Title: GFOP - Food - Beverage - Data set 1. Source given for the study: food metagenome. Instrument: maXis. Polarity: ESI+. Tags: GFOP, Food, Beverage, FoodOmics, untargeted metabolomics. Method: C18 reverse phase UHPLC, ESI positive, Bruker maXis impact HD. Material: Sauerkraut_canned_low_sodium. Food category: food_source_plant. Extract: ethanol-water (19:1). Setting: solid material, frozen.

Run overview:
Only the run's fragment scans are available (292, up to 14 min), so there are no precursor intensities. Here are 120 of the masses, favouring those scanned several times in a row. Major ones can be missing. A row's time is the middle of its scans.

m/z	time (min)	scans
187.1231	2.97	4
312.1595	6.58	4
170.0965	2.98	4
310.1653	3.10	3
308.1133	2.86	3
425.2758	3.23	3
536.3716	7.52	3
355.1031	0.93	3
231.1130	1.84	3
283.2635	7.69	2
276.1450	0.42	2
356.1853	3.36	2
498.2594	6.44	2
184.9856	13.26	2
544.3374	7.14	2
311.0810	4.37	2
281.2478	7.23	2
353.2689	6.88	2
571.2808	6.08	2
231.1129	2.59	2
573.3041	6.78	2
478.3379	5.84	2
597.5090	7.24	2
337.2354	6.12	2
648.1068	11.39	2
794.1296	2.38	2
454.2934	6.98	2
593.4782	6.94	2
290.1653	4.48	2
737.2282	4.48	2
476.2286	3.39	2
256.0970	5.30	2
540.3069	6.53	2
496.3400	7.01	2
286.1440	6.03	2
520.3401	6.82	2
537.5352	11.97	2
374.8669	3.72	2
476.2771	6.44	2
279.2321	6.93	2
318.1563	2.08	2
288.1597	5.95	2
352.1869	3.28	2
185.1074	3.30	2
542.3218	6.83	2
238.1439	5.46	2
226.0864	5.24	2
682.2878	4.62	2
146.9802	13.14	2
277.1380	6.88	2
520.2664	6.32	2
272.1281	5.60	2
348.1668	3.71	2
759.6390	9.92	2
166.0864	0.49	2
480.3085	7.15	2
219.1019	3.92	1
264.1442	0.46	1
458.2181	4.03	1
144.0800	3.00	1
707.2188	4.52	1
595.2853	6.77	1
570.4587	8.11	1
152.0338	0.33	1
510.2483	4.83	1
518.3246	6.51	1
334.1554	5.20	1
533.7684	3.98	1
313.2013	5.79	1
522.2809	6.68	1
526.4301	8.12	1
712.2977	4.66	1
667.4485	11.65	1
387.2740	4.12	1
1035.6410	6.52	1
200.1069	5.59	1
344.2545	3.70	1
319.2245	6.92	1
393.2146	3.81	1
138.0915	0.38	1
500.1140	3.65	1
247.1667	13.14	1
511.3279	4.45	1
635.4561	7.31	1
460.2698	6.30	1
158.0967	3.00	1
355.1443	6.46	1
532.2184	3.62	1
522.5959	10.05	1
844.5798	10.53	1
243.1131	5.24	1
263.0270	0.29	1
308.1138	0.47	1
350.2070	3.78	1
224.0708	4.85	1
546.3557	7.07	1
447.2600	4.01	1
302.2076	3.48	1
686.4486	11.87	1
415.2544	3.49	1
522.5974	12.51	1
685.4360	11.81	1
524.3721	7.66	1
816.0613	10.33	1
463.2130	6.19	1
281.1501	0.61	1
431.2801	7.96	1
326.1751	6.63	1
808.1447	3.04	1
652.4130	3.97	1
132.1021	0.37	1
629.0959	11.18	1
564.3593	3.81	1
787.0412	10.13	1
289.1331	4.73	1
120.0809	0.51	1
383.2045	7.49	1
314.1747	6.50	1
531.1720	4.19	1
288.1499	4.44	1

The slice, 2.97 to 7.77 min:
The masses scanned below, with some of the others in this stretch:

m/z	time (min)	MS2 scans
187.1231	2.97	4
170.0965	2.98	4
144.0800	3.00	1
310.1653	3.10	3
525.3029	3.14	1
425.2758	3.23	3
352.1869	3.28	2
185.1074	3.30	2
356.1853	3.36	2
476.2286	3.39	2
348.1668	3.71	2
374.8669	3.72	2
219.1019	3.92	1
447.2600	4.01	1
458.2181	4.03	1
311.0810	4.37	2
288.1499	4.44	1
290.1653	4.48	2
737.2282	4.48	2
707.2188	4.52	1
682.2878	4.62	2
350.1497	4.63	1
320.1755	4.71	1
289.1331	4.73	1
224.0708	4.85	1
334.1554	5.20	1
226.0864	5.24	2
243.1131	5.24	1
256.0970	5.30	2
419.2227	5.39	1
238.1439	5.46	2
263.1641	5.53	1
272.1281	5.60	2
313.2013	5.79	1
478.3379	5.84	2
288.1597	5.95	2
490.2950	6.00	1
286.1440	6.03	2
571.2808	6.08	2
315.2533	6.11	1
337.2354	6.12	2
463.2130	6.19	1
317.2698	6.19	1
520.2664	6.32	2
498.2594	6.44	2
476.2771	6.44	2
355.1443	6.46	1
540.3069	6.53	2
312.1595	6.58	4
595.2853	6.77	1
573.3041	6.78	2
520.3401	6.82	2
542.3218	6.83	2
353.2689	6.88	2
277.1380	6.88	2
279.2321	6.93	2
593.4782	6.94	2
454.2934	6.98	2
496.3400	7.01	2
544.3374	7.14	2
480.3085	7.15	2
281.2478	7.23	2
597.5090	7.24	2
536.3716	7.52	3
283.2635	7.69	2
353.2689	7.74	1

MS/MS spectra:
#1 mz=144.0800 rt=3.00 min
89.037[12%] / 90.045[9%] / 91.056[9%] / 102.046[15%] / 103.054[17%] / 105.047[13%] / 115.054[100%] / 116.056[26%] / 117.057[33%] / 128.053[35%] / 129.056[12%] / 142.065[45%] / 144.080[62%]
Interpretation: By mass alone: 142.065 C10H8N+, 115.054 C9H7+, 103.054 C8H7+.

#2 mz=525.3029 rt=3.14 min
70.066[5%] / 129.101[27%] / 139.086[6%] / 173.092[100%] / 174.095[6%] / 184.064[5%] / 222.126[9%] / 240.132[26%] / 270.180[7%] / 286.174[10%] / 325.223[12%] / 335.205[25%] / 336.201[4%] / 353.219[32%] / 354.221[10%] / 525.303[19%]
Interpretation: By mass alone: 173.092 C7H13N2O3+, 139.086 C7H11N2O+.

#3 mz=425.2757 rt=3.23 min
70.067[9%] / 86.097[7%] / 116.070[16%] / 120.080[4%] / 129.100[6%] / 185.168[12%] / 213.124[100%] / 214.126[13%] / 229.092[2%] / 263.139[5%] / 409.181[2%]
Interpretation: Likely formula C21H36N4O5 ([M+H]+, ion C21H37N4O5+). Class: Polypeptides.
Ranked candidates for C21H36N4O5 [M+H]+: CC(C)CC(N)C(=O)NC(C(=O)N1CCCC1C(=O)N1CCCC1C(=O)O)C(C)C, p=0.23; CCC(C)C(N)C(=O)NC(C(=O)N1CCCC1C(=O)N1CCCC1C(=O)O)C(C)C (in silico), p=0.04; not listed, p=0.73
Fragment ions: m/z 86.097 C5H12N+; m/z 116.070 C5H10NO2+; m/z 213.124 C10H17N2O3+; m/z 263.139 C14H19N2O3+

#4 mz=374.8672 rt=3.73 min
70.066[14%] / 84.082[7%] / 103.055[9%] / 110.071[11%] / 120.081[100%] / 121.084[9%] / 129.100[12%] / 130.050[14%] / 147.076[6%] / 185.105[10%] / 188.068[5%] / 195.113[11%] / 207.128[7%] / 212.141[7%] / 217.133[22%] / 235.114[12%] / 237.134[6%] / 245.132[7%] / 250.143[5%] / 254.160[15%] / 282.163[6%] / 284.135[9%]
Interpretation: By mass alone: 147.076 C5H11N2O3+, 130.050 C5H8NO3+, 120.081 C8H10N+. Commonly read as 120.081 (phenylalanine immonium), though other structures fit.

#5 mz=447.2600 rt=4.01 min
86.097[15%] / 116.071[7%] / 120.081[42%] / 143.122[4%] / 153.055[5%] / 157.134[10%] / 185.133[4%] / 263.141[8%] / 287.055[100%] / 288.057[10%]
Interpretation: Ion formula probably C23H35N4O5+. Some main peaks are unassigned, so the spectrum may be mixed.

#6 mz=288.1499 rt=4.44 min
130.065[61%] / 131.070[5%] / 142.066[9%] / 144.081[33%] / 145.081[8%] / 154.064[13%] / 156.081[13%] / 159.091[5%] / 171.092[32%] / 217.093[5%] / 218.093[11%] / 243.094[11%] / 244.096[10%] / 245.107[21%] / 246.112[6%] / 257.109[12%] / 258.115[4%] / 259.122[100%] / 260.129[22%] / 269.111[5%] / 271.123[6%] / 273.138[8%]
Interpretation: Likely formula C19H17N3 ([M+H]+, ion C19H18N3+). Class: Harmala alkaloids.
Ranked candidates for C19H17N3 [M+H]+: 1-(1H-indol-3-yl)-2,3,4,9-tetrahydro-1H-pyrido[3,4-b]indole, c1ccc2c(C3NCCc4c3[nH]c3ccccc43)c[nH]c2c1, p=0.48; C1=CC2c3[nH]c4ccccc4c3CCN2Cc2cnccc21, p=0.06; 1-(1H-indol-2-yl)-2,3,4,9-tetrahydro-1H-pyrido[3,4-b]indole, c1ccc2[nH]c(C3NCCc4c3[nH]c3ccccc43)cc2c1, p=0.06; not listed, p=0.40
Fragment ions: m/z 130.065 C9H8N+; m/z 144.081 C10H10N+; m/z 154.064 C11H8N+; m/z 156.081 C11H10N+; m/z 171.092 C11H11N2+; m/z 245.107 C17H13N2+; m/z 271.123 C19H15N2+

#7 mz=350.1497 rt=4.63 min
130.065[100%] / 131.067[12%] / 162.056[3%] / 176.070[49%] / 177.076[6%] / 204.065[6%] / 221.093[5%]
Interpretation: By mass alone: 130.065 C9H8N+. Commonly read as 130.065 (indole methylene), though other structures fit.

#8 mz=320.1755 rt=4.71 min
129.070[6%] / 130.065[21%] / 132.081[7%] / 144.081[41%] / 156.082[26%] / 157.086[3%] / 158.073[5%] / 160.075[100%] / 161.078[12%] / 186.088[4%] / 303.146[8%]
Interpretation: Likely formula C20H21N3O ([M+H]+, ion C20H22N3O+). Class: Indoles and derivatives.
Fragment ions: m/z 129.070 C10H9+; m/z 130.065 C9H8N+; m/z 132.081 C9H10N+; m/z 144.081 C10H10N+; m/z 160.075 C10H10NO+

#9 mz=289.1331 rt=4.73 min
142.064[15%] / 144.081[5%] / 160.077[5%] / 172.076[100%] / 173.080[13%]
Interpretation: Formula candidates: C19H17N2O+ 0.11.

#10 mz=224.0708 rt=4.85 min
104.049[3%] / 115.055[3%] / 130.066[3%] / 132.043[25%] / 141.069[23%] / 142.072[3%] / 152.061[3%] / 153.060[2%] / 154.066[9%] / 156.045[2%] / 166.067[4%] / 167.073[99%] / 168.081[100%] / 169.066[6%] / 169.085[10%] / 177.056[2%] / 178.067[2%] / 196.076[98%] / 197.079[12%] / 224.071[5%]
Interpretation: Likely formula C14H9NO2 ([M+H]+, ion C14H10NO2+).
Fragment ions: m/z 141.069 C11H9+; m/z 154.066 C11H8N+; m/z 167.073 C12H9N+•; m/z 168.081 C12H10N+; m/z 196.076 C13H10NO+; m/z 224.071 C14H10NO2+ (precursor)

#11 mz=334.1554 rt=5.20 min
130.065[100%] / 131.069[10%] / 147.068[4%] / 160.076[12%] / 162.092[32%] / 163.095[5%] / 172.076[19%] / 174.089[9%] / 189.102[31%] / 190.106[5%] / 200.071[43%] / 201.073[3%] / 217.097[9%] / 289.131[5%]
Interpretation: Likely formula C20H19N3O2 ([M+H]+, ion C20H20N3O2+). Class: Indoles and derivatives.
Fragment ions: m/z 130.065 C9H8N+; m/z 160.076 C10H10NO+; m/z 162.092 C10H12NO+; m/z 172.076 C11H10NO+; m/z 189.102 C11H13N2O+; m/z 200.071 C12H10NO2+; m/z 217.097 C12H13N2O2+

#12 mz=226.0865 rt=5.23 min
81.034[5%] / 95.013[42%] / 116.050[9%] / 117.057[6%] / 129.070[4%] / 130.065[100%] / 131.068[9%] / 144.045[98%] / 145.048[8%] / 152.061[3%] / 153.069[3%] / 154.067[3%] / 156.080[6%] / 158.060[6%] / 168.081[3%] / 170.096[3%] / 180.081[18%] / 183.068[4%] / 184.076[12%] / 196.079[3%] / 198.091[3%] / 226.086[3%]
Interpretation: Likely formula C14H11NO2 ([M+H]+, ion C14H12NO2+).
Ranked candidates for C14H11NO2 [M+H]+: 2-(indol-3-yl)acetylfuran, O=C(Cc1c[nH]c2ccccc12)c1ccco1, p=0.43; O=C(Cc1ccco1)c1c[nH]c2ccccc12 (in silico), p=0.03; not listed, p=0.54
Fragment ions: m/z 81.034 C5H5O+; m/z 95.013 C5H3O2+; m/z 116.050 C8H6N+; m/z 130.065 C9H8N+; m/z 144.045 C9H6NO+; m/z 158.060 C10H8NO+; m/z 180.081 C13H10N+; m/z 184.076 C12H10NO+; m/z 226.086 C14H12NO2+ (precursor)

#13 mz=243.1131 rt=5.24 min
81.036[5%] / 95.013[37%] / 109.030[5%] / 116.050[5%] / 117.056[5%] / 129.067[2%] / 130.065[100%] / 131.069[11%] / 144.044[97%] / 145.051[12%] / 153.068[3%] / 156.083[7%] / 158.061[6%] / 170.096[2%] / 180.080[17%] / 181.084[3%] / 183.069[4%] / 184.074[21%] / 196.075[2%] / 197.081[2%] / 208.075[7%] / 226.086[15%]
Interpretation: Elutes with scan 12, and together they fit one molecule, C14H11NO2, as [M+H]+ there and [M+NH4]+ here. That would make the ion C14H15N2O2+.
Fragment ions: m/z 95.013 C5H3O2+; m/z 116.050 C8H6N+; m/z 130.065 C9H8N+; m/z 144.044 C9H6NO+; m/z 158.061 C10H8NO+; m/z 208.075 C14H10NO+; m/z 226.086 C14H12NO2+

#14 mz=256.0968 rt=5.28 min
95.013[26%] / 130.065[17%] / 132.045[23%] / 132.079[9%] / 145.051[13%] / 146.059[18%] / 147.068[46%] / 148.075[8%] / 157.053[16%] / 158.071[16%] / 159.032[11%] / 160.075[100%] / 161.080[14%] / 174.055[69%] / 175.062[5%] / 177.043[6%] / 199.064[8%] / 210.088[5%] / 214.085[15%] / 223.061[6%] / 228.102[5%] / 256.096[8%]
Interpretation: Likely formula C15H13NO3 ([M+H]+, ion C15H14NO3+).
Ranked candidates for C15H13NO3 [M+H]+: COc1cccc2[nH]cc(CC(=O)c3ccco3)c12 (in silico), p=0.07; COc1ccc2[nH]cc(CC(=O)c3ccco3)c2c1 (in silico), p=0.03; not listed, p=0.90
Fragment ions: m/z 95.013 C5H3O2+; m/z 130.065 C9H8N+; m/z 132.045 C8H6NO+; m/z 147.068 C9H9NO+•; m/z 148.075 C9H10NO+; m/z 157.053 C10H7NO+•; m/z 159.032 C9H5NO2+•; m/z 160.075 C10H10NO+; m/z 174.055 C10H8NO2+; m/z 228.102 C14H14NO2+; m/z 256.096 C15H14NO3+ (precursor)

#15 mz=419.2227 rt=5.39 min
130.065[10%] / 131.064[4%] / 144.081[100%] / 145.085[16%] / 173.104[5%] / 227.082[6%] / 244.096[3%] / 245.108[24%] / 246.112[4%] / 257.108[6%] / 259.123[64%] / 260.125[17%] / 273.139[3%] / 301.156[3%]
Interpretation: Ion formula probably C28H27N4+.
Fragment ions: m/z 130.065 C9H8N+; m/z 144.081 C10H10N+; m/z 245.108 C17H13N2+; m/z 257.108 C18H13N2+; m/z 259.123 C18H15N2+

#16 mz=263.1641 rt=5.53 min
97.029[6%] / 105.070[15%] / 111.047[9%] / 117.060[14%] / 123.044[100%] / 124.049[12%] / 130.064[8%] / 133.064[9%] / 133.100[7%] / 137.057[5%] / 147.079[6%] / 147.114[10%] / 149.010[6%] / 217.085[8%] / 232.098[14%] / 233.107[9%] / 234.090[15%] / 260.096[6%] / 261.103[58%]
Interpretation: Ion formula probably C16H23O3+. Some main peaks are unassigned, so the spectrum may be mixed.

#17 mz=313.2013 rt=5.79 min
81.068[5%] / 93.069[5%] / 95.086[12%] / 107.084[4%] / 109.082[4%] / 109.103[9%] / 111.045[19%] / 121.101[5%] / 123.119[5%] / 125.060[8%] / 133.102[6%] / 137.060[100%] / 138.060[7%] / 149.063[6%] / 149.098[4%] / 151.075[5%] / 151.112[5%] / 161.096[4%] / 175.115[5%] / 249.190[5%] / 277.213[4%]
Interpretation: Ion formula probably C17H29O5+.
Ranked candidates for C17H28O5 [M+H]+: 7-O-methylkoninginin D, CCCCCCC(O)C1CC(OC)C2=C(O1)C(O)CCC2=O, p=0.13; Fusidilactone E, CCC(C)CC(C)C=CC1OC2C(C)OC(=O)C2C(O)C1O, p=0.06; not listed, p=0.81
Fragment ions: m/z 93.069 C7H9+; m/z 95.086 C7H11+; m/z 111.045 C6H7O2+; m/z 121.101 C9H13+; m/z 125.060 C7H9O2+; m/z 137.060 C8H9O2+; m/z 151.075 C9H11O2+; m/z 151.112 C10H15O+; m/z 161.096 C11H13O+

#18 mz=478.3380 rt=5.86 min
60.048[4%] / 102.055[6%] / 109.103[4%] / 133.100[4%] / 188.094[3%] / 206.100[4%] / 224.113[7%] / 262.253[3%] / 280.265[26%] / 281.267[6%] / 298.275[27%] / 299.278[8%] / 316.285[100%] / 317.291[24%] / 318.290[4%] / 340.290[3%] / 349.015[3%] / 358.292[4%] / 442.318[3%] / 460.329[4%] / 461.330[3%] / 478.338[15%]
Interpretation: Likely formula C24H47NO8 ([M+H]+, ion C24H48NO8+).
Fragment ions: m/z 102.055 C4H8NO2+; m/z 224.113 C8H18NO6+; m/z 298.275 C18H36NO2+; m/z 316.285 C18H38NO3+; m/z 478.338 C24H48NO8+ (precursor)

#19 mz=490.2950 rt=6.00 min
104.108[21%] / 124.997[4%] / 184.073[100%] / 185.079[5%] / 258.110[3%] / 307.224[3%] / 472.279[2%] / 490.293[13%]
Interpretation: Lipid: LPC 16:3 (C24H44NO7P, [M+H]+).
Fragment ions: m/z 104.108 C5H14NO+; m/z 184.073 C5H15NO4P+; m/z 490.293 C24H45NO7P+ (precursor)

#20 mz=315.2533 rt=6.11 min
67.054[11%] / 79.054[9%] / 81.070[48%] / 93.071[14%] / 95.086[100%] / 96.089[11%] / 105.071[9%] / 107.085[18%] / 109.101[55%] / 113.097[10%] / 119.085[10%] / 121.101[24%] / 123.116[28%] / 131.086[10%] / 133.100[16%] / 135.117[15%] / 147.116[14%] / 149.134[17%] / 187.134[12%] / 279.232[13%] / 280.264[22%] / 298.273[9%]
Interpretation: Likely formula C18H34O4 ([M+H]+, ion C18H35O4+).
Ranked candidates for C18H34O4 [M+H]+: 18-hydroxy-(9,10)-epoxy-octadecanoate, O=C(O)CCCCCCCC1OC1CCCCCCCCO, p=0.11; not listed, p=0.89
Fragment ions: m/z 67.054 C5H7+; m/z 79.054 C6H7+; m/z 81.070 C6H9+; m/z 95.086 C7H11+; m/z 105.071 C8H9+; m/z 107.085 C8H11+; m/z 109.101 C8H13+; m/z 113.097 C7H13O+; m/z 119.085 C9H11+; m/z 121.101 C9H13+; m/z 123.116 C9H15+; m/z 131.086 C10H11+; m/z 135.117 C10H15+; m/z 147.116 C11H15+; m/z 279.232 C18H31O2+

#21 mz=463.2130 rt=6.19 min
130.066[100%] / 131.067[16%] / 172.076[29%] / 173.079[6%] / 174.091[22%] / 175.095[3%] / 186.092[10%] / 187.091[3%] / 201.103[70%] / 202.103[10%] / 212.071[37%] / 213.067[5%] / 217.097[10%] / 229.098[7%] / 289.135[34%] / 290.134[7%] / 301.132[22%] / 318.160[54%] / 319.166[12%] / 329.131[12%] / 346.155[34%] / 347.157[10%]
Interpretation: By mass alone: 130.066 C9H8N+. Commonly read as 130.066 (indole methylene), though other structures fit.

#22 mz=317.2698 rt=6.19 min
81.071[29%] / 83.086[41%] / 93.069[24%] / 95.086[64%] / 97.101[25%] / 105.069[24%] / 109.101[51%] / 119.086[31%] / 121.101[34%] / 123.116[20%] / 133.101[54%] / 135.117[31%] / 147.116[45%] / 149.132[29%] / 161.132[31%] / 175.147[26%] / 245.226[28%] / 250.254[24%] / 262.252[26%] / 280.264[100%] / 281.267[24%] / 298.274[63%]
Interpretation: Likely formula C18H36O4 ([M+H]+, ion C18H37O4+). Class: Fatty Acyls.
Fragment ions: m/z 81.071 C6H9+; m/z 83.086 C6H11+; m/z 93.069 C7H9+; m/z 95.086 C7H11+; m/z 97.101 C7H13+; m/z 105.069 C8H9+; m/z 109.101 C8H13+; m/z 119.086 C9H11+; m/z 121.101 C9H13+; m/z 123.116 C9H15+; m/z 133.101 C10H13+; m/z 135.117 C10H15+; m/z 147.116 C11H15+; m/z 149.132 C11H17+; m/z 161.132 C12H17+; m/z 245.226 C18H29+

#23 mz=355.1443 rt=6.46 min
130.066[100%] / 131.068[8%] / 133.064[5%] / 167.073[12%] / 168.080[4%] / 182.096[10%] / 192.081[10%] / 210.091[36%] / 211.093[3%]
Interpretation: Likely formula C23H18N2O2 ([M+H]+, ion C23H19N2O2+).
Fragment ions: m/z 130.066 C9H8N+; m/z 133.064 C9H9O+; m/z 167.073 C12H9N+•; m/z 168.080 C12H10N+; m/z 182.096 C13H12N+; m/z 192.081 C14H10N+; m/z 210.091 C14H12NO+

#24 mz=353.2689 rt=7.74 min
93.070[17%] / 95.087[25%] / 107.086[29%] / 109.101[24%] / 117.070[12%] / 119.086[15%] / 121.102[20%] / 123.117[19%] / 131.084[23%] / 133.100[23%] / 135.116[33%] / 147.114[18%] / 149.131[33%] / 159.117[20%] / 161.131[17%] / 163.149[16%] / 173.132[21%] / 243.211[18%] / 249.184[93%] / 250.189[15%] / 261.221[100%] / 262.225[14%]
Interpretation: Tentatively the lipid MG 18:3 (C21H36O4, [M+H]+).
Fragment ions: m/z 93.070 C7H9+; m/z 95.087 C7H11+; m/z 107.086 C8H11+; m/z 109.101 C8H13+; m/z 117.070 C9H9+; m/z 119.086 C9H11+; m/z 121.102 C9H13+; m/z 123.117 C9H15+; m/z 133.100 C10H13+; m/z 135.116 C10H15+; m/z 159.117 C12H15+; m/z 173.132 C13H17+; m/z 243.211 C18H27+; m/z 249.184 C16H25O2+; m/z 261.221 C18H29O+

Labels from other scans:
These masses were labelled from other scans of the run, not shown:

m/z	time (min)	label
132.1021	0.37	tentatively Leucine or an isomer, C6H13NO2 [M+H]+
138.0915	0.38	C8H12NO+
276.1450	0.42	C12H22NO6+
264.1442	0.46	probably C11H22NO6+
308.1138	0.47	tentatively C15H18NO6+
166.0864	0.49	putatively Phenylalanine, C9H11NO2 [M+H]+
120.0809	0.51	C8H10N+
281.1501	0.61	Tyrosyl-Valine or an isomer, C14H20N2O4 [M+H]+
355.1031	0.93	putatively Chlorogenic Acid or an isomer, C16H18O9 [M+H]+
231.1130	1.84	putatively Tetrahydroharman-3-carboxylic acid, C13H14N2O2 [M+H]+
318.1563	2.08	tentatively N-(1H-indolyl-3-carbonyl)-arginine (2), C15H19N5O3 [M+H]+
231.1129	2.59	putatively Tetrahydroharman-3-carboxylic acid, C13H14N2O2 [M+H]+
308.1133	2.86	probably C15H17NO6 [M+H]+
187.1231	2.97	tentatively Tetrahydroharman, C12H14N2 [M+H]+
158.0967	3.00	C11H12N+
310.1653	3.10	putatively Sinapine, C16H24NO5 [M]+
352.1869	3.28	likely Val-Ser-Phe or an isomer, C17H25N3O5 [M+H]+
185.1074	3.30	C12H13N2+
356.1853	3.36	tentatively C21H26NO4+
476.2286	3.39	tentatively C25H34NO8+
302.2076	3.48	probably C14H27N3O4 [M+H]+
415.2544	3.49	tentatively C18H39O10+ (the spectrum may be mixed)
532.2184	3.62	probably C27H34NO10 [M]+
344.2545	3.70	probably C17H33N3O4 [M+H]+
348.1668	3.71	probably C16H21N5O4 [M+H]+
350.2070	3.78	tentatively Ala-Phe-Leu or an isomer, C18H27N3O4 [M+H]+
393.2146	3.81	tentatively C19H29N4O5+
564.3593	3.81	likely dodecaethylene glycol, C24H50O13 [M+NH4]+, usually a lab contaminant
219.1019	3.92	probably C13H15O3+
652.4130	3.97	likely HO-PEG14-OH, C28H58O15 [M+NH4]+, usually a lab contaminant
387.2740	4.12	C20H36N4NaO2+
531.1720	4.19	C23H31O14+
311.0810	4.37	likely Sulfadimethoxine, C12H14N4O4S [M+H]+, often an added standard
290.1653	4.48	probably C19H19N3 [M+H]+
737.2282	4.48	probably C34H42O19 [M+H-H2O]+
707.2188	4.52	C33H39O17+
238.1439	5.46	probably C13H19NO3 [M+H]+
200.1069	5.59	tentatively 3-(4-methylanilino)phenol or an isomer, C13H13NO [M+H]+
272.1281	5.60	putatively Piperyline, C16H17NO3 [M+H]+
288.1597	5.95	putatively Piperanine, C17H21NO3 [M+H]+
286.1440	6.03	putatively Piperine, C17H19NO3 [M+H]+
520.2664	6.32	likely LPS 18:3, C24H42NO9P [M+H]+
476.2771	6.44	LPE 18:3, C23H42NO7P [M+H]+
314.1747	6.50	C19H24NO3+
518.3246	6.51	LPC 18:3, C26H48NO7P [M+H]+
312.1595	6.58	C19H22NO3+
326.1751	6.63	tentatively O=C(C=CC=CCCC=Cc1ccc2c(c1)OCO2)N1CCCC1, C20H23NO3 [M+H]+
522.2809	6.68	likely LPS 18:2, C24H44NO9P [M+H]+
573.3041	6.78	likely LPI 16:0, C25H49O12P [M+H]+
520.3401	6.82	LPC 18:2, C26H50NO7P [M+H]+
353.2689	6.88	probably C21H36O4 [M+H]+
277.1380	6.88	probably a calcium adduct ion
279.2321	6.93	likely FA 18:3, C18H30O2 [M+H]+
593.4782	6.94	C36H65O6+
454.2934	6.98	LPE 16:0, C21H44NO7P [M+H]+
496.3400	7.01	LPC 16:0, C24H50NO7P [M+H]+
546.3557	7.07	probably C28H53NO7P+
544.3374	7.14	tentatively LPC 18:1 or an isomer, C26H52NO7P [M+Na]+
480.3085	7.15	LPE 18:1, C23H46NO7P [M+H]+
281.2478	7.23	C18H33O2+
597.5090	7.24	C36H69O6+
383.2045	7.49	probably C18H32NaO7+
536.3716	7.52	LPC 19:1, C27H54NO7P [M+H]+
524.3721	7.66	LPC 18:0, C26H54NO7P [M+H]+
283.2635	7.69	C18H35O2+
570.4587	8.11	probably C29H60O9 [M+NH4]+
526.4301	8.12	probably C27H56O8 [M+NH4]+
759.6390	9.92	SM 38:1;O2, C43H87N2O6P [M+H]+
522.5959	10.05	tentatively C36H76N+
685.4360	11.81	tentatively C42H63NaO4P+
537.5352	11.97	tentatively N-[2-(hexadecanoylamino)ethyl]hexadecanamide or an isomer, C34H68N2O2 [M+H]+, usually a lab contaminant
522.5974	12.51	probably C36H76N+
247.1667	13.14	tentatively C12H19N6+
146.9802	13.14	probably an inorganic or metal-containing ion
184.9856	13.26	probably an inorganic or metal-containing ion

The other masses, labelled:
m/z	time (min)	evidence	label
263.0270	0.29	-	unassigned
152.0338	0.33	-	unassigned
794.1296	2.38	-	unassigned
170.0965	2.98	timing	probably [M+H-NH3]+ of the molecule that gives 187.1231 (tentatively Tetrahydroharman)
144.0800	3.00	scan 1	unassigned
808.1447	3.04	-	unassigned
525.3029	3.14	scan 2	unassigned
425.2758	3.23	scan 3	probably C21H36N4O5 [M+H]+
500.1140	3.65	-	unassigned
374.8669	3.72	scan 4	unassigned
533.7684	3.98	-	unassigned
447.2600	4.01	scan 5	tentatively C23H35N4O5+ (the spectrum may be mixed)
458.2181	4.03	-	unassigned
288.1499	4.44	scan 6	probably C19H17N3 [M+H]+
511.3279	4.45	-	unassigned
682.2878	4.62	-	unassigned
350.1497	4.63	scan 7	unassigned
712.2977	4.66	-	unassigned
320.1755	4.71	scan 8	probably C20H21N3O [M+H]+
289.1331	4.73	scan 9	unassigned
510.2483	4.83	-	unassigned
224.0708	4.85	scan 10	probably C14H9NO2 [M+H]+
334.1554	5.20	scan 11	probably C20H19N3O2 [M+H]+
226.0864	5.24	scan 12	probably C14H11NO2 [M+H]+
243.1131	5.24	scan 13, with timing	probably [M+NH4]+ of the molecule that gives 226.0864 (C14H11NO2)
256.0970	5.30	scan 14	probably C15H13NO3 [M+H]+
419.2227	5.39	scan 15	tentatively C28H27N4+
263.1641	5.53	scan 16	tentatively C16H23O3+ (the spectrum may be mixed)
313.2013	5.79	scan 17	tentatively C17H29O5+
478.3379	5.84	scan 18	probably C24H47NO8 [M+H]+
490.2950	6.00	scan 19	LPC 16:3, C24H44NO7P [M+H]+
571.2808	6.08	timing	probably [2M+H]+ of the molecule that gives 286.1440 (putatively Piperine)
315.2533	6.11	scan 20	probably C18H34O4 [M+H]+
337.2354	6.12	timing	probably [M+Na]+ of the molecule that gives 315.2533 (C18H34O4)
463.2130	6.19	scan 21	unassigned
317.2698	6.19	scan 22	probably C18H36O4 [M+H]+
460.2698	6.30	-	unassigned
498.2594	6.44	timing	probably [M+Na]+ of the molecule that gives 476.2771 (LPE 18:3)
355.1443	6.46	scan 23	probably C23H18N2O2 [M+H]+
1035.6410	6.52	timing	probably [2M+H]+ of the molecule that gives 518.3246 (LPC 18:3)
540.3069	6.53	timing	probably [M+Na]+ of the molecule that gives 518.3246 (LPC 18:3)
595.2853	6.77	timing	probably [M+Na]+ of the molecule that gives 573.3041 (likely LPI 16:0)
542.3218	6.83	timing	probably [M+Na]+ of the molecule that gives 520.3401 (LPC 18:2)
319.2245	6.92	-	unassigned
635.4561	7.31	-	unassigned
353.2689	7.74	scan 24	tentatively MG 18:3, C21H36O4 [M+H]+
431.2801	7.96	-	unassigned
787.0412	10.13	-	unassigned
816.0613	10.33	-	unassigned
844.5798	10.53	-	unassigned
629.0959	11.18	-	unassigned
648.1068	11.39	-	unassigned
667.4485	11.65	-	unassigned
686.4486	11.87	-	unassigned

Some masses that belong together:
- At 2.97 min, 2 masses probably come from one molecule, tentatively Tetrahydroharman (C12H14N2): 187.1231 [M+H]+ and 170.0965 [M+H-NH3]+.
- At 5.24 min, 2 masses probably come from one molecule, C14H11NO2: 226.0864 [M+H]+ and 243.1131 [M+NH4]+.
- At 6.03 min, 2 masses probably come from one molecule, putatively Piperine (C17H19NO3): 286.1440 [M+H]+ and 571.2808 [2M+H]+.
- At 6.11 min, 2 masses probably come from one molecule, C18H34O4: 315.2533 [M+H]+ and 337.2354 [M+Na]+.
- At 6.44 min, 2 masses probably come from one molecule, LPE 18:3 (C23H42NO7P): 476.2771 [M+H]+ and 498.2594 [M+Na]+.
- At 6.51 min, 3 masses probably come from one molecule, LPC 18:3 (C26H48NO7P): 518.3246 [M+H]+, 540.3069 [M+Na]+ and 1035.6410 [2M+H]+.
- At 6.78 min, 2 masses probably come from one molecule, likely LPI 16:0 (C25H49O12P): 573.3041 [M+H]+ and 595.2853 [M+Na]+.
- At 6.82 min, 2 masses probably come from one molecule, LPC 18:2 (C26H50NO7P): 520.3401 [M+H]+ and 542.3218 [M+Na]+.